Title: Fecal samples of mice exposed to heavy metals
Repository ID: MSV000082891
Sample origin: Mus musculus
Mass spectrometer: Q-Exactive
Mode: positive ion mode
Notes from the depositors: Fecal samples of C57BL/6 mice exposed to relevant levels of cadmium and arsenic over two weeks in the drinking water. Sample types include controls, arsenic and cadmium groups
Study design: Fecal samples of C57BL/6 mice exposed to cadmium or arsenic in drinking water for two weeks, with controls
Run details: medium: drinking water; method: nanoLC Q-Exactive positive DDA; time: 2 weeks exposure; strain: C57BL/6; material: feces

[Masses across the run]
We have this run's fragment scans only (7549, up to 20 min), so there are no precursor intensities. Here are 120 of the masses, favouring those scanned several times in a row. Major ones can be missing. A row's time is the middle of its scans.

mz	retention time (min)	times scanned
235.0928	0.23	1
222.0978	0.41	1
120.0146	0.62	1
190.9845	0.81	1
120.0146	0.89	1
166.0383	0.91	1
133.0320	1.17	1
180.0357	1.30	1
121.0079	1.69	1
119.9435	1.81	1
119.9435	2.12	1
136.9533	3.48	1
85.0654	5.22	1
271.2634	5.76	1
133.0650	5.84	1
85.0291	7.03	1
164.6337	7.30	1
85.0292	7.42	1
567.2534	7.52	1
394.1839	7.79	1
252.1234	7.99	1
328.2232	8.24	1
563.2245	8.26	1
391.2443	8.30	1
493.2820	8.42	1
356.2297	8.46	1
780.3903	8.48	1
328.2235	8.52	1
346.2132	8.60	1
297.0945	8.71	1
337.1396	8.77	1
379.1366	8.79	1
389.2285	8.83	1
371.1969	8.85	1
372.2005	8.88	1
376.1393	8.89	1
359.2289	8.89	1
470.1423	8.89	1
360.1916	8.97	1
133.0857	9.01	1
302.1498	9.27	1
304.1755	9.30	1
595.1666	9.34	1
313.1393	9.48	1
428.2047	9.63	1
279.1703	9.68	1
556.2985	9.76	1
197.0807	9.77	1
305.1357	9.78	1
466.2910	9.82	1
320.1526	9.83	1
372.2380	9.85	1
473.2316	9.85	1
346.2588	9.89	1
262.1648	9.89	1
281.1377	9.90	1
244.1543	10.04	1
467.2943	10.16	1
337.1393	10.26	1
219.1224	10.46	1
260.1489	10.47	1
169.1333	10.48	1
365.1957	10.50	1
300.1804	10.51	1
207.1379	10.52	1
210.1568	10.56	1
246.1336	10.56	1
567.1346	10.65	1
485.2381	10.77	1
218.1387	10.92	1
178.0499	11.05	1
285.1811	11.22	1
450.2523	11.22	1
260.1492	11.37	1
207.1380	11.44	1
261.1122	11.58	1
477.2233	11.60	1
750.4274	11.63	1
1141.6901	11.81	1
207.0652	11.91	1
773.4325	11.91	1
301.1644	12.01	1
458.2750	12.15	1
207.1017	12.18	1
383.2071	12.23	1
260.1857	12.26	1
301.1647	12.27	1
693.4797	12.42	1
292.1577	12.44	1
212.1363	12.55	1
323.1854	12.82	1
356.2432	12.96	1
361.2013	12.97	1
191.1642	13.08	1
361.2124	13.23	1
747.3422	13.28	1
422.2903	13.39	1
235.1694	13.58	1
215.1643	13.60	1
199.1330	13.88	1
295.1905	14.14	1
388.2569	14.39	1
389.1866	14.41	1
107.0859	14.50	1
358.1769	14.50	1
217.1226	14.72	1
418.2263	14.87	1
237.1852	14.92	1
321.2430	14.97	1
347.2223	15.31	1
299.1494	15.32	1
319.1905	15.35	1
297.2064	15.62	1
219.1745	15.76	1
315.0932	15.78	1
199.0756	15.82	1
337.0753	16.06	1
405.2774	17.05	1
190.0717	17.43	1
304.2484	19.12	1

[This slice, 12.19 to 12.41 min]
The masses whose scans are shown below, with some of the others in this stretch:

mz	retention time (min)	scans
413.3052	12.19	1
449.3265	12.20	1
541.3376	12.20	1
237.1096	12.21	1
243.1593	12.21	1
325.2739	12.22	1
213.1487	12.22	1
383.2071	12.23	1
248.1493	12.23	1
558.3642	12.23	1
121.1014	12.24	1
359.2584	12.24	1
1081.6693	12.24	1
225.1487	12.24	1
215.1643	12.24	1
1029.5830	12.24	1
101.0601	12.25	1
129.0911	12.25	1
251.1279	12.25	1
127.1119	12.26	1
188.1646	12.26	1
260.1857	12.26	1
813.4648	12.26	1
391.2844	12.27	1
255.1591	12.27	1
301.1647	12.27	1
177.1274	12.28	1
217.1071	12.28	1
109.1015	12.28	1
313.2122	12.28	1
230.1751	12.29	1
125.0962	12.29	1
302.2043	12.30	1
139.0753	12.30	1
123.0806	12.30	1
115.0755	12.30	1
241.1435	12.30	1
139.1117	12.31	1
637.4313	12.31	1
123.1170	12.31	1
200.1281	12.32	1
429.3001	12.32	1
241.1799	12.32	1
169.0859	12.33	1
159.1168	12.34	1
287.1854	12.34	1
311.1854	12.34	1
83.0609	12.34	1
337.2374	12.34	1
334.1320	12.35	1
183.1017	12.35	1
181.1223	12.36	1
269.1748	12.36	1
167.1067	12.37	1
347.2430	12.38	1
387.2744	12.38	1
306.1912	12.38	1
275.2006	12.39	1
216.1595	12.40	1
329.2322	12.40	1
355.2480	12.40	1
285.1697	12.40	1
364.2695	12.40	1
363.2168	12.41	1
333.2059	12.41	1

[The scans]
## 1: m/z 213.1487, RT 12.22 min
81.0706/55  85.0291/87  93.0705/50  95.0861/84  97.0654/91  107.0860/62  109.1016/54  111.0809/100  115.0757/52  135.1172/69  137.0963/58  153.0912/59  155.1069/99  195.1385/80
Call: C12H21O3+; most likely C12H20O3 as [M+H]+. No structure assigned.
Assigned peaks:
- 81.0706 = C6H9+
- 85.0291 = C4H5O2+
- 93.0705 = C7H9+
- 95.0861 = C7H11+
- 97.0654 = C6H9O+
- 107.0860 = C8H11+
- 109.1016 = C8H13+
- 111.0809 = C7H11O+
- 115.0757 = C6H11O2+ (loss of C6H10O)
- 135.1172 = C10H15+ (loss of C2H6O3)
- 137.0963 = C9H13O+ (loss of C3H8O2)
- 153.0912 = C9H13O2+ (loss of C3H8O)
- 155.1069 = C9H15O2+ (loss of C3H6O)
- 195.1385 = C12H19O2+ (loss of H2O)

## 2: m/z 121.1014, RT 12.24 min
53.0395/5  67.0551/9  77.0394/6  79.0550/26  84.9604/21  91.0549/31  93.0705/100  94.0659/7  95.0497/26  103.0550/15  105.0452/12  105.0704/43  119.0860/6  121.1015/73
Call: Ion formula C9H13+; adduct and structure open.
Chance of each structure for C9H14O [M+H-H2O]+:
- 2-methylocta-3,5,7-trien-2-ol, C=CC=CC=CC(C)(C)O: 0.13
- nona-3,5,7-trien-2-ol, CC=CC=CC=CC(C)O: 0.09
- 2,6-dimethylhept-5-en-3-yn-2-ol, CC(C)=CC#CC(C)(C)O: 0.04
- something else: 0.74
Assigned peaks:
- 53.0395 = C4H5+ (loss of C5H8)
- 67.0551 = C5H7+ (loss of C4H6)
- 77.0394 = C6H5+ (loss of C3H8)
- 79.0550 = C6H7+ (loss of C3H6)
- 91.0549 = C7H7+ (loss of C2H6)
- 93.0705 = C7H9+ (loss of C2H4)
- 105.0704 = C8H9+ (loss of CH4)
- 121.1015 = precursor

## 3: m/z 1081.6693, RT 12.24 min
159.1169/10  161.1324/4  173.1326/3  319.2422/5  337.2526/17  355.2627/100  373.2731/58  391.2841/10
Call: Tentative composition C58H97O18+.

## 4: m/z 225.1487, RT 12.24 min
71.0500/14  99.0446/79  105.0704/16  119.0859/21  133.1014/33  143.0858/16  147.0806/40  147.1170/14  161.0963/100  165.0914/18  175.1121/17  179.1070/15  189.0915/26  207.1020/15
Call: Ion formula C13H21O3+; adduct and structure open.
Assigned peaks:
- 71.0500 = C4H7O+
- 99.0446 = C5H7O2+
- 105.0704 = C8H9+
- 119.0859 = C9H11+
- 133.1014 = C10H13+ (loss of C3H8O3)
- 143.0858 = C11H11+
- 147.0806 = C10H11O+
- 147.1170 = C11H15+ (loss of C2H6O3)
- 161.0963 = C11H13O+
- 165.0914 = C10H13O2+ (loss of C3H8O)
- 175.1121 = C12H15O+
- 179.1070 = C11H15O2+ (loss of C2H6O)

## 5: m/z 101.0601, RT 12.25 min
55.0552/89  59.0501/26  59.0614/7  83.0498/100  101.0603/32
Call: Ion formula C5H9O2+; adduct and structure open. Likely class: Lactones.
Assigned peaks:
- 55.0552 = C4H7+ (loss of CH2O2)
- 59.0501 = C3H7O+ (loss of C2H2O)
- 83.0498 = C5H7O+ (loss of H2O)
- 101.0603 = precursor

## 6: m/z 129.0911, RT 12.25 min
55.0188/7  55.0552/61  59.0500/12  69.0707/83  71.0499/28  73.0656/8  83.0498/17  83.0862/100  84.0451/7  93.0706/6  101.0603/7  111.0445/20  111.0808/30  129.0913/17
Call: C7H13O2+; most likely C7H12O2 as [M+H]+. No structure assigned.
Assigned peaks:
- 55.0188 = C3H3O+ (loss of C4H10O)
- 55.0552 = C4H7+ (loss of C3H6O2)
- 59.0500 = C3H7O+ (loss of C4H6O)
- 69.0707 = C5H9+ (loss of C2H4O2)
- 71.0499 = C4H7O+ (loss of C3H6O)
- 73.0656 = C4H9O+ (loss of C3H4O)
- 83.0498 = C5H7O+ (loss of C2H6O)
- 83.0862 = C6H11+ (loss of CH2O2)
- 93.0706 = C7H9+ (loss of 2 H2O)
- 101.0603 = C5H9O2+ (loss of C2H4)
- 111.0808 = C7H11O+ (loss of H2O)
- 129.0913 = precursor

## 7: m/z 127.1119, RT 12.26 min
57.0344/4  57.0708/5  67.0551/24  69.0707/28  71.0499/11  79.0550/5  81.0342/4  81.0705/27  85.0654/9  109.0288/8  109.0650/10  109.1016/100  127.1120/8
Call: Ion formula C8H15O+; adduct and structure open. May be an in-source fragment.
Assigned peaks:
- 57.0344 = C3H5O+ (loss of C5H10)
- 57.0708 = C4H9+ (loss of C4H6O)
- 67.0551 = C5H7+ (loss of C3H8O)
- 69.0707 = C5H9+ (loss of C3H6O)
- 71.0499 = C4H7O+ (loss of C4H8)
- 79.0550 = C6H7+
- 81.0705 = C6H9+ (loss of C2H6O)
- 85.0654 = C5H9O+ (loss of C3H6)
- 109.1016 = C8H13+ (loss of H2O)
- 127.1120 = precursor

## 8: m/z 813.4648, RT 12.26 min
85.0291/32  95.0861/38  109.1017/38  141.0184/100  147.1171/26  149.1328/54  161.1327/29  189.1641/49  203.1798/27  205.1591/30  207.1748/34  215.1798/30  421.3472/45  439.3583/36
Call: [M+H]+ of C42H68O15; a weak lead is Kudzusaponin SA1, CC1(C)CC2C3=CCC4C5(C)CCC(OC6OC(C(=O)O)C(O)C(O)C6OC6OC(CO)C(O)C(O)C6O)C(C)(CO)C5CCC4(C)C3(C)CCC2(C)C(O)C1O or something close to it.
Chance of each structure for C42H68O15 [M+H]+:
- Kudzusaponin SA1, CC1(C)CC2C3=CCC4C5(C)CCC(OC6OC(C(=O)O)C(O)C(O)C6OC6OC(CO)C(O)C(O)C6O)C(C)(CO)C5CCC4(C)C3(C)CCC2(C)C(O)C1O: 0.09
- CC1(CO)CCC2(CO)C(O)CC3(C)C(=CCC4C5(C)CCC(OC6OC(C(=O)O)C(O)C(OC7OC(CO)C(O)C(O)C7O)C6O)C(C)(C)C5CCC43C)C2C1: 0.05
- something else: 0.86
Assigned peaks:
- 85.0291 = C4H5O2+
- 95.0861 = C7H11+
- 109.1017 = C8H13+
- 141.0184 = C6H5O4+
- 147.1171 = C11H15+
- 149.1328 = C11H17+
- 161.1327 = C12H17+
- 189.1641 = C14H21+
- 203.1798 = C15H23+
- 205.1591 = C14H21O+
- 207.1748 = C14H23O+
- 215.1798 = C16H23+
- 421.3472 = C30H45O+
- 439.3583 = C30H47O2+

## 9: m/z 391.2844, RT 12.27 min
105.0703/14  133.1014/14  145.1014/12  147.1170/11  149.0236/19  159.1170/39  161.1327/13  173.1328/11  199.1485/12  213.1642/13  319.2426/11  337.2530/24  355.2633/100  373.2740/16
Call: C24H39O4+; most likely C24H38O4 as [M+H]+. No structure assigned. Likely class: Steroids and steroid derivatives.
Chance of each structure for C24H38O4 [M+H]+:
- CC(CCC(=O)O)C1CCC2C3CC(=O)C4CC(O)CCC4(C)C3CCC12C: 0.09
- 3beta,7beta-Dihydroxychol-5-en-24-oic Acid, CC(CCC(=O)O)C1CCC2C3C(O)C=C4CC(O)CCC4(C)C3CCC12C: 0.05
- something else: 0.86
Assigned peaks:
- 105.0703 = C8H9+
- 133.1014 = C10H13+
- 145.1014 = C11H13+
- 147.1170 = C11H15+
- 149.0236 = C8H5O3+
- 159.1170 = C12H15+
- 161.1327 = C12H17+
- 173.1328 = C13H17+
- 199.1485 = C15H19+
- 213.1642 = C16H21+
- 319.2426 = C24H31+
- 337.2530 = C24H33O+ (loss of 3 H2O)
- 355.2633 = C24H35O2+ (loss of 2 H2O)
- 373.2740 = C24H37O3+ (loss of H2O)

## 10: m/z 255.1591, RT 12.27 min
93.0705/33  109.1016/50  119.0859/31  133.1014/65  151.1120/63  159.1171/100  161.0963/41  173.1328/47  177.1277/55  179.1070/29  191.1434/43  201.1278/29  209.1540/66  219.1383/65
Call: C14H23O4+; most likely C14H22O4 as [M+H]+. No structure assigned.
Assigned peaks:
- 93.0705 = C7H9+
- 109.1016 = C8H13+
- 119.0859 = C9H11+
- 133.1014 = C10H13+
- 151.1120 = C10H15O+
- 159.1171 = C12H15+
- 161.0963 = C11H13O+
- 173.1328 = C13H17+
- 177.1277 = C12H17O+ (loss of C2H6O3)
- 179.1070 = C11H15O2+ (loss of C3H8O2)
- 191.1434 = C13H19O+ (loss of CH2O2 + H2O)
- 201.1278 = C14H17O+ (loss of 3 H2O)
- 209.1540 = C13H21O2+ (loss of CH2O2)
- 219.1383 = C14H19O2+ (loss of 2 H2O)

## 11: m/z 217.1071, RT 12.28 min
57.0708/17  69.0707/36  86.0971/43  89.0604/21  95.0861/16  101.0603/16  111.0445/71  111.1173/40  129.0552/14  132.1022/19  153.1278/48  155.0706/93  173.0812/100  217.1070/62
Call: Fragments with one fitting formula: 129.0552 C6H9O3+, 111.1173 C8H15+, 111.0445 C6H7O2+, 101.0603 C5H9O2+, 95.0861 C7H11+, 89.0604 C4H9O2+, 86.0971 C5H12N+, 69.0707 C5H9+, 57.0708 C4H9+. Often a marker: 89.0604 (polyethylene glycol unit), 86.0971 (leucine or isoleucine immonium); isomers are possible.

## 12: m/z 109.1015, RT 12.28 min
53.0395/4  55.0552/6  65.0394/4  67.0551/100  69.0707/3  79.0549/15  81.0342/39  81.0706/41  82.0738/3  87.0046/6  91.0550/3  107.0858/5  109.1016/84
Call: Ion formula C8H13+; adduct and structure open.
Assigned peaks:
- 53.0395 = C4H5+ (loss of C4H8)
- 55.0552 = C4H7+ (loss of C4H6)
- 65.0394 = C5H5+ (loss of C3H8)
- 67.0551 = C5H7+ (loss of C3H6)
- 79.0549 = C6H7+ (loss of C2H6)
- 81.0706 = C6H9+ (loss of C2H4)
- 109.1016 = precursor

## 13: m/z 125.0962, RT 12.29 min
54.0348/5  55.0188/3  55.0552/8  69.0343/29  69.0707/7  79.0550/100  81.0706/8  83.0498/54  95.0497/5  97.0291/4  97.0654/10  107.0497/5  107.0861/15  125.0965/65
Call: Ion formula C8H13O+; adduct and structure open.
Assigned peaks:
- 55.0552 = C4H7+ (loss of C4H6O)
- 69.0343 = C4H5O+ (loss of C4H8)
- 69.0707 = C5H9+ (loss of C3H4O)
- 79.0550 = C6H7+ (loss of C2H6O)
- 81.0706 = C6H9+ (loss of C2H4O)
- 83.0498 = C5H7O+ (loss of C3H6)
- 95.0497 = C6H7O+ (loss of C2H6)
- 97.0654 = C6H9O+ (loss of C2H4)
- 107.0861 = C8H11+ (loss of H2O)
- 125.0965 = precursor

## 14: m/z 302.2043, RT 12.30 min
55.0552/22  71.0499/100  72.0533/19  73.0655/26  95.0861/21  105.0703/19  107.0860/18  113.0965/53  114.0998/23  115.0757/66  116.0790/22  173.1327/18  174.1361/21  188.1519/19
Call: Fragments with one fitting formula: 95.0861 C7H11+, 73.0655 C4H9O+, 71.0499 C4H7O+, 55.0552 C4H7+.

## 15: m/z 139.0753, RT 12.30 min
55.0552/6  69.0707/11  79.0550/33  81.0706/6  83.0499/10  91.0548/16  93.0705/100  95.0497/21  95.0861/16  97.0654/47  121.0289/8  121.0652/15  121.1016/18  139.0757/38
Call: Ion formula C8H11O2+; adduct and structure open.
Assigned peaks:
- 55.0552 = C4H7+ (loss of C4H4O2)
- 69.0707 = C5H9+ (loss of C3H2O2)
- 79.0550 = C6H7+ (loss of C2H4O2)
- 81.0706 = C6H9+ (loss of C2H2O2)
- 83.0499 = C5H7O+ (loss of C3H4O)
- 91.0548 = C7H7+ (loss of CH4O2)
- 93.0705 = C7H9+ (loss of CH2O2)
- 95.0497 = C6H7O+ (loss of C2H4O)
- 95.0861 = C7H11+ (loss of CO2)
- 97.0654 = C6H9O+ (loss of C2H2O)
- 121.0652 = C8H9O+ (loss of H2O)
- 139.0757 = precursor

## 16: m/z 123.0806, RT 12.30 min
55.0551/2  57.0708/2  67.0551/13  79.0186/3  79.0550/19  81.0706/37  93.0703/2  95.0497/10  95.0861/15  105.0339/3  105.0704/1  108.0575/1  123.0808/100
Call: Ion formula C8H11O+; adduct and structure open.
Assigned peaks:
- 55.0551 = C4H7+ (loss of C4H4O)
- 57.0708 = C4H9+ (loss of C4H2O)
- 67.0551 = C5H7+ (loss of C3H4O)
- 79.0186 = C5H3O+ (loss of C3H8)
- 79.0550 = C6H7+ (loss of C2H4O)
- 81.0706 = C6H9+ (loss of C2H2O)
- 93.0703 = C7H9+ (loss of CH2O)
- 95.0497 = C6H7O+ (loss of C2H4)
- 95.0861 = C7H11+ (loss of CO)
- 123.0808 = precursor

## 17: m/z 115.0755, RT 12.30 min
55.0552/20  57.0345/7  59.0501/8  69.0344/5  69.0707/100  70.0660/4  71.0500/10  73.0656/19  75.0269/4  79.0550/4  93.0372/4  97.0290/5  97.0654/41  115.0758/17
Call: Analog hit: Mevalolactone | CC1(O)CCOC(=O)C1 | [M+H]+ | delta -15.9949 | -O. So [M+H]+ of C6H10O2. Reads as one oxygen fewer (a deoxy form). Treat the relationship as a lead only.
Assigned peaks:
- 55.0552 = C4H7+ (loss of C2H4O2)
- 59.0501 = C3H7O+ (loss of C3H4O)
- 69.0344 = C4H5O+ (loss of C2H6O)
- 69.0707 = C5H9+ (loss of CH2O2)
- 71.0500 = C4H7O+ (loss of C2H4O)
- 73.0656 = C4H9O+ (loss of C2H2O)
- 79.0550 = C6H7+ (loss of 2 H2O)
- 97.0654 = C6H9O+ (loss of H2O)
- 115.0758 = precursor

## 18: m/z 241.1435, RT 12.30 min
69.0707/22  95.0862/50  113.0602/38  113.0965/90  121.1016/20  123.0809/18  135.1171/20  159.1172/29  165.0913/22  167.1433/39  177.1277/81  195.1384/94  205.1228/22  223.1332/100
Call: C13H21O4+; most likely C13H20O4 as [M+H]+. No structure assigned.
Assigned peaks:
- 69.0707 = C5H9+
- 95.0862 = C7H11+
- 113.0602 = C6H9O2+
- 113.0965 = C7H13O+
- 121.1016 = C9H13+
- 123.0809 = C8H11O+
- 135.1171 = C10H15+
- 159.1172 = C12H15+
- 165.0913 = C10H13O2+ (loss of C3H8O2)
- 167.1433 = C11H19O+ (loss of C2H2O3)
- 177.1277 = C12H17O+ (loss of CH2O2 + H2O)
- 195.1384 = C12H19O2+ (loss of CH2O2)
- 205.1228 = C13H17O2+ (loss of 2 H2O)
- 223.1332 = C13H19O3+ (loss of H2O)

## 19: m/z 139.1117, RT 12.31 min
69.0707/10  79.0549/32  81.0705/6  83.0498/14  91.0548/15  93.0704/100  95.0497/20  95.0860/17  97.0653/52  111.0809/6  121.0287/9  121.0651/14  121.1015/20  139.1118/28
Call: Ion formula C9H15O+; adduct and structure open.
Assigned peaks:
- 69.0707 = C5H9+ (loss of C4H6O)
- 79.0549 = C6H7+ (loss of C3H8O)
- 81.0705 = C6H9+ (loss of C3H6O)
- 83.0498 = C5H7O+ (loss of C4H8)
- 91.0548 = C7H7+
- 93.0704 = C7H9+ (loss of C2H6O)
- 95.0497 = C6H7O+ (loss of C3H8)
- 95.0860 = C7H11+ (loss of C2H4O)
- 97.0653 = C6H9O+ (loss of C3H6)
- 111.0809 = C7H11O+ (loss of C2H4)
- 121.1015 = C9H13+ (loss of H2O)
- 139.1118 = precursor

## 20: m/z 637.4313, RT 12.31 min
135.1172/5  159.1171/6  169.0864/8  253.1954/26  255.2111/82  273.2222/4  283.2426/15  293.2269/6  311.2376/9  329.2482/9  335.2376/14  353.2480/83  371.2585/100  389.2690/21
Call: Tentative composition C36H61O9+.
Assigned peaks:
- 135.1172 = C10H15+
- 159.1171 = C12H15+
- 169.0864 = C9H13O3+
- 253.1954 = C19H25+
- 255.2111 = C19H27+
- 273.2222 = C19H29O+
- 283.2426 = C21H31+
- 293.2269 = C22H29+
- 311.2376 = C22H31O+
- 329.2482 = C22H33O2+
- 335.2376 = C24H31O+
- 371.2585 = C24H35O3+
- 389.2690 = C24H37O4+

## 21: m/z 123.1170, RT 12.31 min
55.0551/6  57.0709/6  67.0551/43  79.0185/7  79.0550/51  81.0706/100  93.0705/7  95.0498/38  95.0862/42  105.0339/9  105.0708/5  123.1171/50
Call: Ion formula C9H15+; adduct and structure open.
Assigned peaks:
- 55.0551 = C4H7+ (loss of C5H8)
- 57.0709 = C4H9+ (loss of C5H6)
- 67.0551 = C5H7+ (loss of C4H8)
- 79.0550 = C6H7+ (loss of C3H8)
- 81.0706 = C6H9+ (loss of C3H6)
- 93.0705 = C7H9+ (loss of C2H6)
- 95.0862 = C7H11+ (loss of C2H4)
- 123.1171 = precursor

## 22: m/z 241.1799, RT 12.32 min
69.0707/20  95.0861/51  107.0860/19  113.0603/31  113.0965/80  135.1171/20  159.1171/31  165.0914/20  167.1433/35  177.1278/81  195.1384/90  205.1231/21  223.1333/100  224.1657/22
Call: C14H25O3+; most likely C14H24O3 as [M+H]+. No structure assigned.
Assigned peaks:
- 69.0707 = C5H9+
- 95.0861 = C7H11+
- 107.0860 = C8H11+
- 113.0603 = C6H9O2+
- 113.0965 = C7H13O+
- 135.1171 = C10H15+
- 159.1171 = C12H15+
- 167.1433 = C11H19O+ (loss of C3H6O2)
- 177.1278 = C12H17O+
- 195.1384 = C12H19O2+ (loss of C2H6O)

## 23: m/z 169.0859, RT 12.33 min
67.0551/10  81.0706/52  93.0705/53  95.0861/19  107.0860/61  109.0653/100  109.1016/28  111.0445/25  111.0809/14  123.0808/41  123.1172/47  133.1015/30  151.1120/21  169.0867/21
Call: Ion formula C9H13O3+; adduct and structure open.
Assigned peaks:
- 67.0551 = C5H7+
- 81.0706 = C6H9+ (loss of C3H4O3)
- 93.0705 = C7H9+ (loss of C2H4O3)
- 95.0861 = C7H11+ (loss of C2H2O3)
- 107.0860 = C8H11+ (loss of CH2O3)
- 109.0653 = C7H9O+ (loss of C2H4O2)
- 111.0445 = C6H7O2+ (loss of C3H6O)
- 111.0809 = C7H11O+ (loss of C2H2O2)
- 123.0808 = C8H11O+ (loss of CH2O2)
- 169.0867 = precursor

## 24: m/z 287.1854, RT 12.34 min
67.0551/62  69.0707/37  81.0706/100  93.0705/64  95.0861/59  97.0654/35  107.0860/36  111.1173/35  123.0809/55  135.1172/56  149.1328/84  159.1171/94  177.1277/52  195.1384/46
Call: Fragments with one fitting formula: 149.1328 C11H17+, 135.1172 C10H15+, 123.0809 C8H11O+, 111.1173 C8H15+, 107.0860 C8H11+, 97.0654 C6H9O+, 95.0861 C7H11+, 93.0705 C7H9+, 81.0706 C6H9+, 69.0707 C5H9+, 67.0551 C5H7+.

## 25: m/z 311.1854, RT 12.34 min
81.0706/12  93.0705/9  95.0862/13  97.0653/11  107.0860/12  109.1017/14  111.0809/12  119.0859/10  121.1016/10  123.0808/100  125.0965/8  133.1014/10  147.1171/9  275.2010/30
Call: Tentative composition C17H27O5+.
Assigned peaks:
- 81.0706 = C6H9+
- 93.0705 = C7H9+
- 95.0862 = C7H11+
- 97.0653 = C6H9O+
- 107.0860 = C8H11+
- 109.1017 = C8H13+
- 111.0809 = C7H11O+
- 119.0859 = C9H11+
- 121.1016 = C9H13+
- 123.0808 = C8H11O+
- 125.0965 = C8H13O+
- 133.1014 = C10H13+
- 147.1171 = C11H15+

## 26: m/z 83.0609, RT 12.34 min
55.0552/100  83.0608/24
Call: C4H7N2+; most likely C4H6N2 as [M+H]+. No structure assigned.

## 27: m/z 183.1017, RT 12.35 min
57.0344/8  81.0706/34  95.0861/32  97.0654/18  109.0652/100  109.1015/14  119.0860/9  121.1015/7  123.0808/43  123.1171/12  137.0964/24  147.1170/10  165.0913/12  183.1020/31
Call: Ion formula C10H15O3+; adduct and structure open.
Assigned peaks:
- 57.0344 = C3H5O+
- 81.0706 = C6H9+
- 95.0861 = C7H11+ (loss of C3H4O3)
- 97.0654 = C6H9O+ (loss of C4H6O2)
- 109.0652 = C7H9O+ (loss of C3H6O2)
- 109.1015 = C8H13+ (loss of C2H2O3)
- 119.0860 = C9H11+ (loss of CH2O2 + H2O)
- 121.1015 = C9H13+ (loss of CH2O3)
- 123.0808 = C8H11O+ (loss of C2H4O2)
- 137.0964 = C9H13O+ (loss of CH2O2)
- 165.0913 = C10H13O2+ (loss of H2O)
- 183.1020 = precursor

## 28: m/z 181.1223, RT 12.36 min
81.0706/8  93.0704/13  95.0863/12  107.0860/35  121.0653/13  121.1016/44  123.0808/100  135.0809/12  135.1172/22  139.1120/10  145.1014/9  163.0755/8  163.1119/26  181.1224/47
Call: Ion formula C11H17O2+; adduct and structure open.
Assigned peaks:
- 81.0706 = C6H9+
- 93.0704 = C7H9+ (loss of C4H8O2)
- 95.0863 = C7H11+ (loss of C4H6O2)
- 107.0860 = C8H11+ (loss of C3H6O2)
- 121.0653 = C8H9O+ (loss of C3H8O)
- 121.1016 = C9H13+ (loss of C2H4O2)
- 123.0808 = C8H11O+ (loss of C3H6O)
- 135.0809 = C9H11O+ (loss of C2H6O)
- 135.1172 = C10H15+ (loss of CH2O2)
- 139.1120 = C9H15O+ (loss of C2H2O)
- 145.1014 = C11H13+ (loss of 2 H2O)
- 163.1119 = C11H15O+ (loss of H2O)
- 181.1224 = precursor

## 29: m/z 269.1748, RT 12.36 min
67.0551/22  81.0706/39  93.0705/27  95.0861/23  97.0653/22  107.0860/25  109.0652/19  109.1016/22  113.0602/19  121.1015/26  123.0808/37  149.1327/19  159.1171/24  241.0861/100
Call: Ion formula C15H25O4+; adduct and structure open.
Assigned peaks:
- 67.0551 = C5H7+
- 81.0706 = C6H9+
- 93.0705 = C7H9+
- 95.0861 = C7H11+
- 97.0653 = C6H9O+
- 107.0860 = C8H11+
- 109.0652 = C7H9O+
- 109.1016 = C8H13+
- 113.0602 = C6H9O2+
- 121.1015 = C9H13+
- 123.0808 = C8H11O+
- 149.1327 = C11H17+
- 159.1171 = C12H15+

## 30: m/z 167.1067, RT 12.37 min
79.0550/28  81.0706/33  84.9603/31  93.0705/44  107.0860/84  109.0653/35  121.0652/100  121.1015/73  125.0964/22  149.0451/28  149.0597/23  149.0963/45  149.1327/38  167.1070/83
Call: Ion formula C10H15O2+; adduct and structure open.
Assigned peaks:
- 79.0550 = C6H7+ (loss of C4H8O2)
- 81.0706 = C6H9+ (loss of C4H6O2)
- 93.0705 = C7H9+ (loss of C3H6O2)
- 107.0860 = C8H11+ (loss of C2H4O2)
- 109.0653 = C7H9O+ (loss of C3H6O)
- 121.0652 = C8H9O+ (loss of C2H6O)
- 121.1015 = C9H13+ (loss of CH2O2)
- 125.0964 = C8H13O+ (loss of C2H2O)
- 149.0963 = C10H13O+ (loss of H2O)
- 167.1070 = precursor

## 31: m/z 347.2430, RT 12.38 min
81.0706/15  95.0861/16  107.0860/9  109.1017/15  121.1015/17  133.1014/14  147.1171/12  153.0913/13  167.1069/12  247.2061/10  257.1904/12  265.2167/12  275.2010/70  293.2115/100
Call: C18H35O6+; most likely C18H34O6 as [M+H]+. No structure assigned. Likely class: Fatty Acyls.
Assigned peaks:
- 81.0706 = C6H9+
- 95.0861 = C7H11+
- 107.0860 = C8H11+
- 109.1017 = C8H13+
- 121.1015 = C9H13+
- 133.1014 = C10H13+
- 147.1171 = C11H15+
- 153.0913 = C9H13O2+
- 167.1069 = C10H15O2+
- 247.2061 = C17H27O+
- 257.1904 = C18H25O+
- 265.2167 = C17H29O2+
- 275.2010 = C18H27O2+
- 293.2115 = C18H29O3+ (loss of 3 H2O)

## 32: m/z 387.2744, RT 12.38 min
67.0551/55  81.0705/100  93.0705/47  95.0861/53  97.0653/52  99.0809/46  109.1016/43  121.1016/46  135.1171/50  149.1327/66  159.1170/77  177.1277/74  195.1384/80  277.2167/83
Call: A weak lead: MG 18:2;O2, C21H38O6, [M+H]+.
Assigned peaks:
- 67.0551 = C5H7+
- 81.0705 = C6H9+
- 93.0705 = C7H9+
- 95.0861 = C7H11+
- 97.0653 = C6H9O+
- 99.0809 = C6H11O+
- 109.1016 = C8H13+
- 121.1016 = C9H13+
- 135.1171 = C10H15+
- 149.1327 = C11H17+
- 159.1170 = C12H15+
- 177.1277 = C12H17O+
- 195.1384 = C12H19O2+
- 277.2167 = C18H29O2+

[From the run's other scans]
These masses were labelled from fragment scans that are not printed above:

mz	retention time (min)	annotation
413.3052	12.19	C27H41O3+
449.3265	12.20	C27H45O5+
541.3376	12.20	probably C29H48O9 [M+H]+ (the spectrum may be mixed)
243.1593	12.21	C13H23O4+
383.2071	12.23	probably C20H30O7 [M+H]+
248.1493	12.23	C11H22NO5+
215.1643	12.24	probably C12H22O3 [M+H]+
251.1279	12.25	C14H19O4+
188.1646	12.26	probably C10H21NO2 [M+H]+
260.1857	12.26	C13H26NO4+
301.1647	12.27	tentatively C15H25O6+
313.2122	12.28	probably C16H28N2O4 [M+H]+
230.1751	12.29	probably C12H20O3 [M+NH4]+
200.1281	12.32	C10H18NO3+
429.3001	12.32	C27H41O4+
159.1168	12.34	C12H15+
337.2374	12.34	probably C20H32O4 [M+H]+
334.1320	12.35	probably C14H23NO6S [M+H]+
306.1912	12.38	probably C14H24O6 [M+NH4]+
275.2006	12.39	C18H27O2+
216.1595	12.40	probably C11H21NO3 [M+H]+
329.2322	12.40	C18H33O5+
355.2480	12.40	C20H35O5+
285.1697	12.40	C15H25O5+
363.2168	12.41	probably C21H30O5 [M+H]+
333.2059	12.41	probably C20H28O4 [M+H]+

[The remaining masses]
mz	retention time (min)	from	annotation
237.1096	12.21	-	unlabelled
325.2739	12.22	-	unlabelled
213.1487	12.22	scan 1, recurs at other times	probably C12H20O3 [M+H]+ (perhaps background, or a peak's tail)
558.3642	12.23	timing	probably [M+NH4]+ of the molecule that gives 541.3376 (C29H48O9)
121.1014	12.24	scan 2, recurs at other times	C9H13+ (perhaps background, or a peak's tail)
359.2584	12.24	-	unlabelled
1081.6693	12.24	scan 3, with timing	probably [2M+H]+ of the molecule that gives 541.3376 (C29H48O9)
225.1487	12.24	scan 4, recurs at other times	C13H21O3+ (perhaps background, or a peak's tail)
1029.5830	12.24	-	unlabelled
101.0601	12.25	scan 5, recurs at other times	C5H9O2+ (perhaps background, or a peak's tail)
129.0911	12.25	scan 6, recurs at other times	probably C7H12O2 [M+H]+ (perhaps background, or a peak's tail)
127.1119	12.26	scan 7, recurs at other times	C8H15O+ (perhaps background, or a peak's tail)
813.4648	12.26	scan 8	tentatively Kudzusaponin SA1 or an isomer, C42H68O15 [M+H]+
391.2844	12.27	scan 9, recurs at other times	probably C24H38O4 [M+H]+ (perhaps background, or a peak's tail)
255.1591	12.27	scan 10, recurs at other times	probably C14H22O4 [M+H]+ (perhaps background, or a peak's tail)
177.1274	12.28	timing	probably [M+H-2H2O]+ of the molecule that gives 230.1751 (C12H20O3)
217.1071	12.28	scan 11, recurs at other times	unlabelled (perhaps background, or a peak's tail)
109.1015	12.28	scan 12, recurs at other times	C8H13+ (perhaps background, or a peak's tail)
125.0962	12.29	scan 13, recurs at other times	C8H13O+ (perhaps background, or a peak's tail)
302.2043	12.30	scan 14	unlabelled
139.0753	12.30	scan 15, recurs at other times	C8H11O2+ (perhaps background, or a peak's tail)
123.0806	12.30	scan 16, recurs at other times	C8H11O+ (perhaps background, or a peak's tail)
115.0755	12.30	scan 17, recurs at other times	probably C6H10O2 [M+H]+ (perhaps background, or a peak's tail)
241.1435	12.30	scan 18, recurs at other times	probably C13H20O4 [M+H]+ (perhaps background, or a peak's tail)
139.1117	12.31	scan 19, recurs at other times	C9H15O+ (perhaps background, or a peak's tail)
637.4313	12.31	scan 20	tentatively C36H61O9+
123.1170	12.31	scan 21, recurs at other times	C9H15+ (perhaps background, or a peak's tail)
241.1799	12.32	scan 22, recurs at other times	probably C14H24O3 [M+H]+ (perhaps background, or a peak's tail)
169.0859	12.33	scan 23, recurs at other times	C9H13O3+ (perhaps background, or a peak's tail)
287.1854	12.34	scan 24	unlabelled
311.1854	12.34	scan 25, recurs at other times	tentatively C17H27O5+ (perhaps background, or a peak's tail)
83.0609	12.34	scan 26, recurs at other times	probably C4H6N2 [M+H]+ (perhaps background, or a peak's tail)
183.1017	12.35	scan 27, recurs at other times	C10H15O3+ (perhaps background, or a peak's tail)
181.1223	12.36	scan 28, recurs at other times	C11H17O2+ (perhaps background, or a peak's tail)
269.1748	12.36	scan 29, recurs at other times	C15H25O4+ (perhaps background, or a peak's tail)
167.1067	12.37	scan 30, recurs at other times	C10H15O2+ (perhaps background, or a peak's tail)
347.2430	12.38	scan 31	probably C18H34O6 [M+H]+
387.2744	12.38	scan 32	tentatively MG 18:2;O2, C21H38O6 [M+H]+
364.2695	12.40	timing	probably [M+NH4]+ of the molecule that gives 347.2430 (C18H34O6)

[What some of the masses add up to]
- At 12.20 min, 3 masses probably come from one molecule, C29H48O9: 541.3376 [M+H]+, 558.3642 [M+NH4]+ and 1081.6693 [2M+H]+.
- At 12.29 min, 2 masses probably come from one molecule, C12H20O3: 230.1751 [M+NH4]+ and 177.1274 [M+H-2H2O]+.
- At 12.38 min, 2 masses probably come from one molecule, C18H34O6: 347.2430 [M+H]+ and 364.2695 [M+NH4]+.